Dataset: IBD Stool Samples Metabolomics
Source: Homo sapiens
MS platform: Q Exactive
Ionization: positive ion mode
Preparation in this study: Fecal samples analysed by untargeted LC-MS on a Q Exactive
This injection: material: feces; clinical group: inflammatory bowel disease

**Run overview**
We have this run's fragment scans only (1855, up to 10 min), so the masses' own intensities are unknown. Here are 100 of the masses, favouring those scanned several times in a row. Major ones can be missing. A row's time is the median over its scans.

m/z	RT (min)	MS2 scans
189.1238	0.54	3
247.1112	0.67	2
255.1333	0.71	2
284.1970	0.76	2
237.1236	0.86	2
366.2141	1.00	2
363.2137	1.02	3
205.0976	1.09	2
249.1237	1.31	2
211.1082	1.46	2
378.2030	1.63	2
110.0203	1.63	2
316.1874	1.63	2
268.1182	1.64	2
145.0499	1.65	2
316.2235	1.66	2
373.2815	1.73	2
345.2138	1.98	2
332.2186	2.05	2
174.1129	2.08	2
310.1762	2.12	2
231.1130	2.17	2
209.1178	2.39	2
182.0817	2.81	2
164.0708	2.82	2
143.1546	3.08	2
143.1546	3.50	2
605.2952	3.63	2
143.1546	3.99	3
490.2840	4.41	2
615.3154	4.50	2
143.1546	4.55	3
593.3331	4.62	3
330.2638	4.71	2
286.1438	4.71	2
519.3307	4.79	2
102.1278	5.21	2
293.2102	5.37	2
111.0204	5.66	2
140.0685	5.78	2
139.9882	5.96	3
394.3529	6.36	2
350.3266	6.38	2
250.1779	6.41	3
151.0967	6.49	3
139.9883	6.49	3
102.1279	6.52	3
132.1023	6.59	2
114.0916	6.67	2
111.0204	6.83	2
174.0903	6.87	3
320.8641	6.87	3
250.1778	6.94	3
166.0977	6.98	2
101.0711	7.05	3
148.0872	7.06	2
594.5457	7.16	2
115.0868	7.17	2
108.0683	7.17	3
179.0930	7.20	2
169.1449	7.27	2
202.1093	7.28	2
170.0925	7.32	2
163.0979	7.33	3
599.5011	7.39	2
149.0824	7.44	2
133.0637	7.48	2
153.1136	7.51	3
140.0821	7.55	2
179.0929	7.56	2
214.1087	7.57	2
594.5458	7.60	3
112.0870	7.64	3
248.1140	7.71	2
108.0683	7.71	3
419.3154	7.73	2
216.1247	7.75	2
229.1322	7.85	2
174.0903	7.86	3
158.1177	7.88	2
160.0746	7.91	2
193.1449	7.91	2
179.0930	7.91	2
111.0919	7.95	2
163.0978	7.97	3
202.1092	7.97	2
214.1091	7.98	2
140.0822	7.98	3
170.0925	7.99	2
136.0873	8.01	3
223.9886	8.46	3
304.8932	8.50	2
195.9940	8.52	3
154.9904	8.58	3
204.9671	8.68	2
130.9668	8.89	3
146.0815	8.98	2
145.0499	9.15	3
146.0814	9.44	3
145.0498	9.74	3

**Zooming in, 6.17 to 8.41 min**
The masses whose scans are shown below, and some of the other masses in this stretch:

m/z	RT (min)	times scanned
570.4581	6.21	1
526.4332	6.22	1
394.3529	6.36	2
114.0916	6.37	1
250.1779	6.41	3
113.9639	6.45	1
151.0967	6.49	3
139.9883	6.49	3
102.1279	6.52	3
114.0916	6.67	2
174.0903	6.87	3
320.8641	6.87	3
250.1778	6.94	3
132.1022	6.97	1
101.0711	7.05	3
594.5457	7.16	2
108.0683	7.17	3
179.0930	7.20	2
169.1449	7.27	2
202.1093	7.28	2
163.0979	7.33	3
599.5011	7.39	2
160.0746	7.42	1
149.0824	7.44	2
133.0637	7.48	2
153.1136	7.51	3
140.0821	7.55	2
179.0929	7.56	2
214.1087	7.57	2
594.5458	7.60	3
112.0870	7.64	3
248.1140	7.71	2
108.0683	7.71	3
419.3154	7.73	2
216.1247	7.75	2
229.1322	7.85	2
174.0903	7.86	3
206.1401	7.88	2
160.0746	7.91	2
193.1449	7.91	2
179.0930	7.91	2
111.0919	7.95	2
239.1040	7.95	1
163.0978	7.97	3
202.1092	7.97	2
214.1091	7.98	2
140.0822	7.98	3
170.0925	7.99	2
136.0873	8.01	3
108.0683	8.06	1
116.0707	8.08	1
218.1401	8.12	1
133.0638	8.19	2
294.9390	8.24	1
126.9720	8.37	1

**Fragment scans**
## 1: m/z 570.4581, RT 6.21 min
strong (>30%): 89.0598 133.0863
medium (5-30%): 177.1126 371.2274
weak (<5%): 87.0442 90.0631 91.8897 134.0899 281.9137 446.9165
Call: Ion C29H64NO9+, likely [M+NH4]+ of C29H60O9; structure open. Confidence 0.95. Class: Organooxygen compounds.
Assigned peaks:
371.2274 C16H35O9+ (C13H29N lost)
177.1126 C8H17O4+
133.0863 C6H13O3+
89.0598 C4H9O2+
Ranked candidates for C29H60O9 [M+NH4]+:
26% CCCCCCCCCCCC(C)OCCOCCOCCOCCOCCOCCOCCOCCO
14% CCCCCCCCCCCCCOCCOCCOCCOCCOCCOCCOCCOCCO
4% CCCCCCCCCCC(CC)OCCOCCOCCOCCOCCOCCOCCOCCO (in silico)
3% CCCCCCC(CCCCCC)OCCOCCOCCOCCOCCOCCOCCOCCO (in silico)
53% not listed

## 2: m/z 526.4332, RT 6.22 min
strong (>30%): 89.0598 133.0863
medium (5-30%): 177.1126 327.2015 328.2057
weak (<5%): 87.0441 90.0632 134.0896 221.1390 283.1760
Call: Ion C27H60NO8+, likely [M+NH4]+ of C27H56O8; structure open. Confidence 0.98.
Assigned peaks:
327.2015 C14H31O8+ (C13H29N lost)
Ranked candidates for C27H56O8 [M+NH4]+:
19% CCCCCCCCCCCCCOCCOCCOCCOCCOCCOCCOCCO
10% CCCCCCCCCCCC(C)OCCOCCOCCOCCOCCOCCOCCO (in silico)
71% not listed

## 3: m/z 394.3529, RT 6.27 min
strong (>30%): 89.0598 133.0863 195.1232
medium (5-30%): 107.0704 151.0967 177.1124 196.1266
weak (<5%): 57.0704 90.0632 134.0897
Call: Ion C21H48NO5+, likely [M+NH4]+ of C21H44O5; structure open. Confidence 0.98.
Assigned peaks:
195.1232 C8H19O5+ (C13H29N lost)
151.0967 C6H15O4+
107.0704 C4H11O3+
Ranked candidates for C21H44O5 [M+NH4]+:
13% 2-[2-[2-(2-tridecoxyethoxy)ethoxy]ethoxy]ethanol, CCCCCCCCCCCCCOCCOCCOCCOCCO
6% 2-[2-[2-(2-tridecan-7-yloxyethoxy)ethoxy]ethoxy]ethanol, CCCCCCC(CCCCCC)OCCOCCOCCOCCO
4% CCCCCCCCCCCC(C)OCCOCCOCCOCCO (in silico)
77% not listed

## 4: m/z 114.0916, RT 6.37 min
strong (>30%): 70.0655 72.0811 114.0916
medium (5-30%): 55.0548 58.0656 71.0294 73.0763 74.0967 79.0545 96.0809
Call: The ion is C6H12NO+. Confidence 1.00.
Assigned peaks:
114.0916 C6H12NO+ precursor
96.0809 C6H10N+ (H2O lost)
79.0545 C6H7+ (H2O + NH3 lost)
72.0811 C4H10N+ (C2H2O lost)
70.0655 C4H8N+ (C2H4O lost)
58.0656 C3H8N+ (C3H4O lost)
55.0548 C4H7+ (C2H5NO lost)

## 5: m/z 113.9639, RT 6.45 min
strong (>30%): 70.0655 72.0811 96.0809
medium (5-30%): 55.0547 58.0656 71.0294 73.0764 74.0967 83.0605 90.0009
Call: Formula: undetermined. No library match.

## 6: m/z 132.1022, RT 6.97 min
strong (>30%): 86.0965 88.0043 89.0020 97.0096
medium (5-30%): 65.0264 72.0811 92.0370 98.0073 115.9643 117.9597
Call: Ion C6H14NO2+, likely [M+H]+ of C6H13NO2; structure open. Much of the strong signal is not assigned to this ion.

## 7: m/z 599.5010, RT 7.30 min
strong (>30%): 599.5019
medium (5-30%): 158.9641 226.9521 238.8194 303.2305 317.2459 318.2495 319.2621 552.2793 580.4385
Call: The ion is C37H68NaO4+. This ion alone may not settle the call.

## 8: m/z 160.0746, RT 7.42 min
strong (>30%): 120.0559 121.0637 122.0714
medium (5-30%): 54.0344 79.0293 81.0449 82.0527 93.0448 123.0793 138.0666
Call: Low-mass fragments fit 120.0559 C6H6N3+, 93.0448 C5H5N2+, 54.0344 C3H4N+. Formula: undetermined. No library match.

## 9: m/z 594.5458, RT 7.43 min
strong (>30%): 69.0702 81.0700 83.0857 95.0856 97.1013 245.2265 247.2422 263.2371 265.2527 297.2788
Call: [M+NH4]+ of C37H68O4; a weak lead is CCCCCC=CCC=CCCCCCCCC(=O)OC(C)COC(=O)CCCCCCCCCCCCCCC or something close to it. Confidence 0.51. Class: Fatty Acyls.
Assigned peaks:
297.2788 C19H37O2+
265.2527 C18H33O+
263.2371 C18H31O+
247.2422 C18H31+
245.2265 C18H29+
97.1013 C7H13+
95.0856 C7H11+
83.0857 C6H11+
81.0700 C6H9+
69.0702 C5H9+

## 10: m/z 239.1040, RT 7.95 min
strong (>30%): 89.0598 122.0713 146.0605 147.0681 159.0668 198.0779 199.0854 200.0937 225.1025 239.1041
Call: Ranked ion formulas (unconfirmed): C12H11N6+ 0.56. Assuming C12H11N6+: assigned product ions: 200.0937 C10H10N5+, 198.0779 C10H8N5+, 159.0668 C8H7N4+, 122.0713 C6H8N3+. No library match.

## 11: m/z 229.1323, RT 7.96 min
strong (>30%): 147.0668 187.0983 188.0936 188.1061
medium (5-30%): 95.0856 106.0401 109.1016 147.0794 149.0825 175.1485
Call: Low-mass fragments fit 109.1016 C8H13+, 95.0856 C7H11+. Formula: undetermined. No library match.

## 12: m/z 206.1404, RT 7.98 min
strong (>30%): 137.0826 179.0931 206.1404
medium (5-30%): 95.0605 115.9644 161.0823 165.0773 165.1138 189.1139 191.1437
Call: Ion formula probably C10H16N5+. Confidence 0.68.
Assigned peaks:
206.1404 C10H16N5+ precursor
189.1139 C10H13N4+ (NH3 lost)
165.1138 C8H13N4+ (C2H3N lost)
161.0823 C8H9N4+ (C2H7N lost)
137.0826 C6H9N4+ (C4H7N lost)
95.0605 C5H7N2+ (C5H9N3 lost)

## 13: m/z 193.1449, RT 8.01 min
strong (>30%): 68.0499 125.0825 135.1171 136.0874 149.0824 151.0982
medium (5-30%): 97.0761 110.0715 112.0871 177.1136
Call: Ion formula probably C10H17N4+. This spectrum alone may not be enough to confirm it. Confidence 0.67.
Assigned peaks:
151.0982 C7H11N4+ (C3H6 lost)
149.0824 C7H9N4+ (C3H8 lost)
136.0874 C7H10N3+ (C3H7N lost)
125.0825 C5H9N4+ (C5H8 lost)
112.0871 C5H10N3+ (C5H7N lost)
110.0715 C5H8N3+ (C5H9N lost)
97.0761 C5H9N2+ (C5H8N2 lost)
68.0499 C4H6N+ (C6H11N3 lost)

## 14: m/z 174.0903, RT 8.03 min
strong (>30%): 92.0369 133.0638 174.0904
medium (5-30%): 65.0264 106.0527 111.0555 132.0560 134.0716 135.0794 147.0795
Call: Losses from the precursor: HCN to 147.0795. Low-mass fragments fit 134.0716 C7H8N3+, 132.0560 C7H6N3+. Formula: undetermined. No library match.

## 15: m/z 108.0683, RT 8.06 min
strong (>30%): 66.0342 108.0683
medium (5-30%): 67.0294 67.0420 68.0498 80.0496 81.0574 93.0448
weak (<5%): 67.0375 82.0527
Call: Losses from the precursor: HCN to 81.0574. Low-mass fragments fit 93.0448 C5H5N2+, 80.0496 C5H6N+, 68.0498 C4H6N+, 67.0294 C3H3N2+, 66.0342 C4H4N+. Formula: undetermined. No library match.

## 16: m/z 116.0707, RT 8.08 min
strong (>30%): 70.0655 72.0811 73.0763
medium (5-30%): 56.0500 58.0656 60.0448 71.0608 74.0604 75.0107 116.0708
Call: Likely Proline, O=C(O)C1CCCN1 (C5H9NO2, [M+H]+). Confidence 0.70.
Assigned peaks:
116.0708 C5H10NO2+ precursor
74.0604 C3H8NO+ (C2H2O lost)
72.0811 C4H10N+ (CO2 lost)
70.0655 C4H8N+ pyrrolinium (proline/pyrrolidine immonium)
60.0448 C2H6NO+ (C3H4O lost)
58.0656 C3H8N+ (C2H2O2 lost)
56.0500 C3H6N+ (C2H4O2 lost)
Ranked candidates for C5H9NO2 [M+H]+:
70% Proline, O=C(O)C1CCCN1
5% 2-(prop-1-enylamino)acetic acid, CC=CNCC(=O)O
25% not listed

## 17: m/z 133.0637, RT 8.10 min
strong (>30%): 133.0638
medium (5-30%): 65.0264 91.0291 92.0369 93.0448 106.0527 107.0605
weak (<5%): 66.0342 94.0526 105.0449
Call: Losses from the precursor: HCN to 106.0527. Low-mass fragments fit 105.0449 C6H5N2+, 93.0448 C5H5N2+, 91.0291 C5H3N2+, 66.0342 C4H4N+. Formula: undetermined. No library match.

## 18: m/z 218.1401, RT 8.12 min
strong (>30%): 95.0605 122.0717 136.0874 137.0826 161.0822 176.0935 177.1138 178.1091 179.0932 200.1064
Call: Ion formula probably C11H16N5+. This spectrum alone may not be enough to confirm it. Confidence 0.67.
Assigned peaks:
200.1064 C11H12N4+•
178.1091 C8H12N5+ (C3H4 lost)
176.0935 C8H10N5+ (C3H6 lost)
161.0822 C8H9N4+ (C3H7N lost)
137.0826 C6H9N4+ (C5H7N lost)
136.0874 C7H10N3+ (C4H6N2 lost)
122.0717 C6H8N3+ (C5H8N2 lost)
95.0605 C5H7N2+ (C6H9N3 lost)

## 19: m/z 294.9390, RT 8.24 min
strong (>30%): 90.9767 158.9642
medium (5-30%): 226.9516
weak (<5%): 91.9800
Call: Reads as salt cluster ion. Confidence 0.80.

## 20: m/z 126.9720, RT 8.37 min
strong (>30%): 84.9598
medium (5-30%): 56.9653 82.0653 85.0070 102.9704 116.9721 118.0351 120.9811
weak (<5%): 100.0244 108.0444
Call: Reads as inorganic or metal-containing ion. Confidence 0.80.

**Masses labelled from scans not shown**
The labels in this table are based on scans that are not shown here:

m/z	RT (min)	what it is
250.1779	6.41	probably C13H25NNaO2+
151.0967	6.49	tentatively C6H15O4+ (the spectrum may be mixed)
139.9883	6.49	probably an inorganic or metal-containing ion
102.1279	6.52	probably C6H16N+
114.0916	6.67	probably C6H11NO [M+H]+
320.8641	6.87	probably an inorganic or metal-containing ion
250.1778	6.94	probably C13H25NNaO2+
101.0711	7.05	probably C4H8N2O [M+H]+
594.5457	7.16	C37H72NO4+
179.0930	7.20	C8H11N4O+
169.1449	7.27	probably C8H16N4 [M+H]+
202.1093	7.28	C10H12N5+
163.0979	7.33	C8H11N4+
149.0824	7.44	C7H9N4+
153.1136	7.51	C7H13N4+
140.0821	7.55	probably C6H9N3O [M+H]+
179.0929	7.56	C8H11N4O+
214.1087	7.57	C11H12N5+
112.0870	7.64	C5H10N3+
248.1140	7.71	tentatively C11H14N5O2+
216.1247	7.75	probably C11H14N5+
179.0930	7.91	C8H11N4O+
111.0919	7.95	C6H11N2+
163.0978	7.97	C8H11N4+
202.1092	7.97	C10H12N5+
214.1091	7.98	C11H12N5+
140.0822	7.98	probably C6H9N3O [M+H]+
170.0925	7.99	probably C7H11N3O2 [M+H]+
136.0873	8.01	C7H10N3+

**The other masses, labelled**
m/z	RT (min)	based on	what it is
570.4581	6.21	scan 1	probably C29H60O9 [M+NH4]+, in a PEG-type series, so probably a contaminant
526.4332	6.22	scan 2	probably C27H56O8 [M+NH4]+, in a PEG-type series, so probably a contaminant
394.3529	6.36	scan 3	probably C21H44O5 [M+NH4]+, in a PEG-type series, so probably a contaminant
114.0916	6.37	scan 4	C6H12NO+
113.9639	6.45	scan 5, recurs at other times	unknown (perhaps background, or a peak's tail)
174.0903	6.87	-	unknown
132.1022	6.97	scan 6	probably C6H13NO2 [M+H]+ (the spectrum may be mixed)
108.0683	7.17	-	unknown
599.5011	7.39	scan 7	probably C37H68NaO4+
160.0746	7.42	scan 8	unknown
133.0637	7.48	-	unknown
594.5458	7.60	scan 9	tentatively CCCCCC=CCC=CCCCCCCCC(=O)OC(C)COC(=O)CCCCCCCCCCCCCCC or an isomer, C37H68O4 [M+NH4]+
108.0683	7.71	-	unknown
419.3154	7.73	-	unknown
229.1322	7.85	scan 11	unknown
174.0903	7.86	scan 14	unknown
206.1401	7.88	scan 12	tentatively C10H16N5+
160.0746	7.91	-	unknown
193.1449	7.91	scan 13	tentatively C10H17N4+
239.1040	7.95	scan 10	unknown
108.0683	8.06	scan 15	unknown
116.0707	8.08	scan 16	likely Proline, C5H9NO2 [M+H]+
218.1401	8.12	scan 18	tentatively C11H16N5+
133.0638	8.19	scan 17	unknown
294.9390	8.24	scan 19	probably a salt cluster ion
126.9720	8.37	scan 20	probably an inorganic or metal-containing ion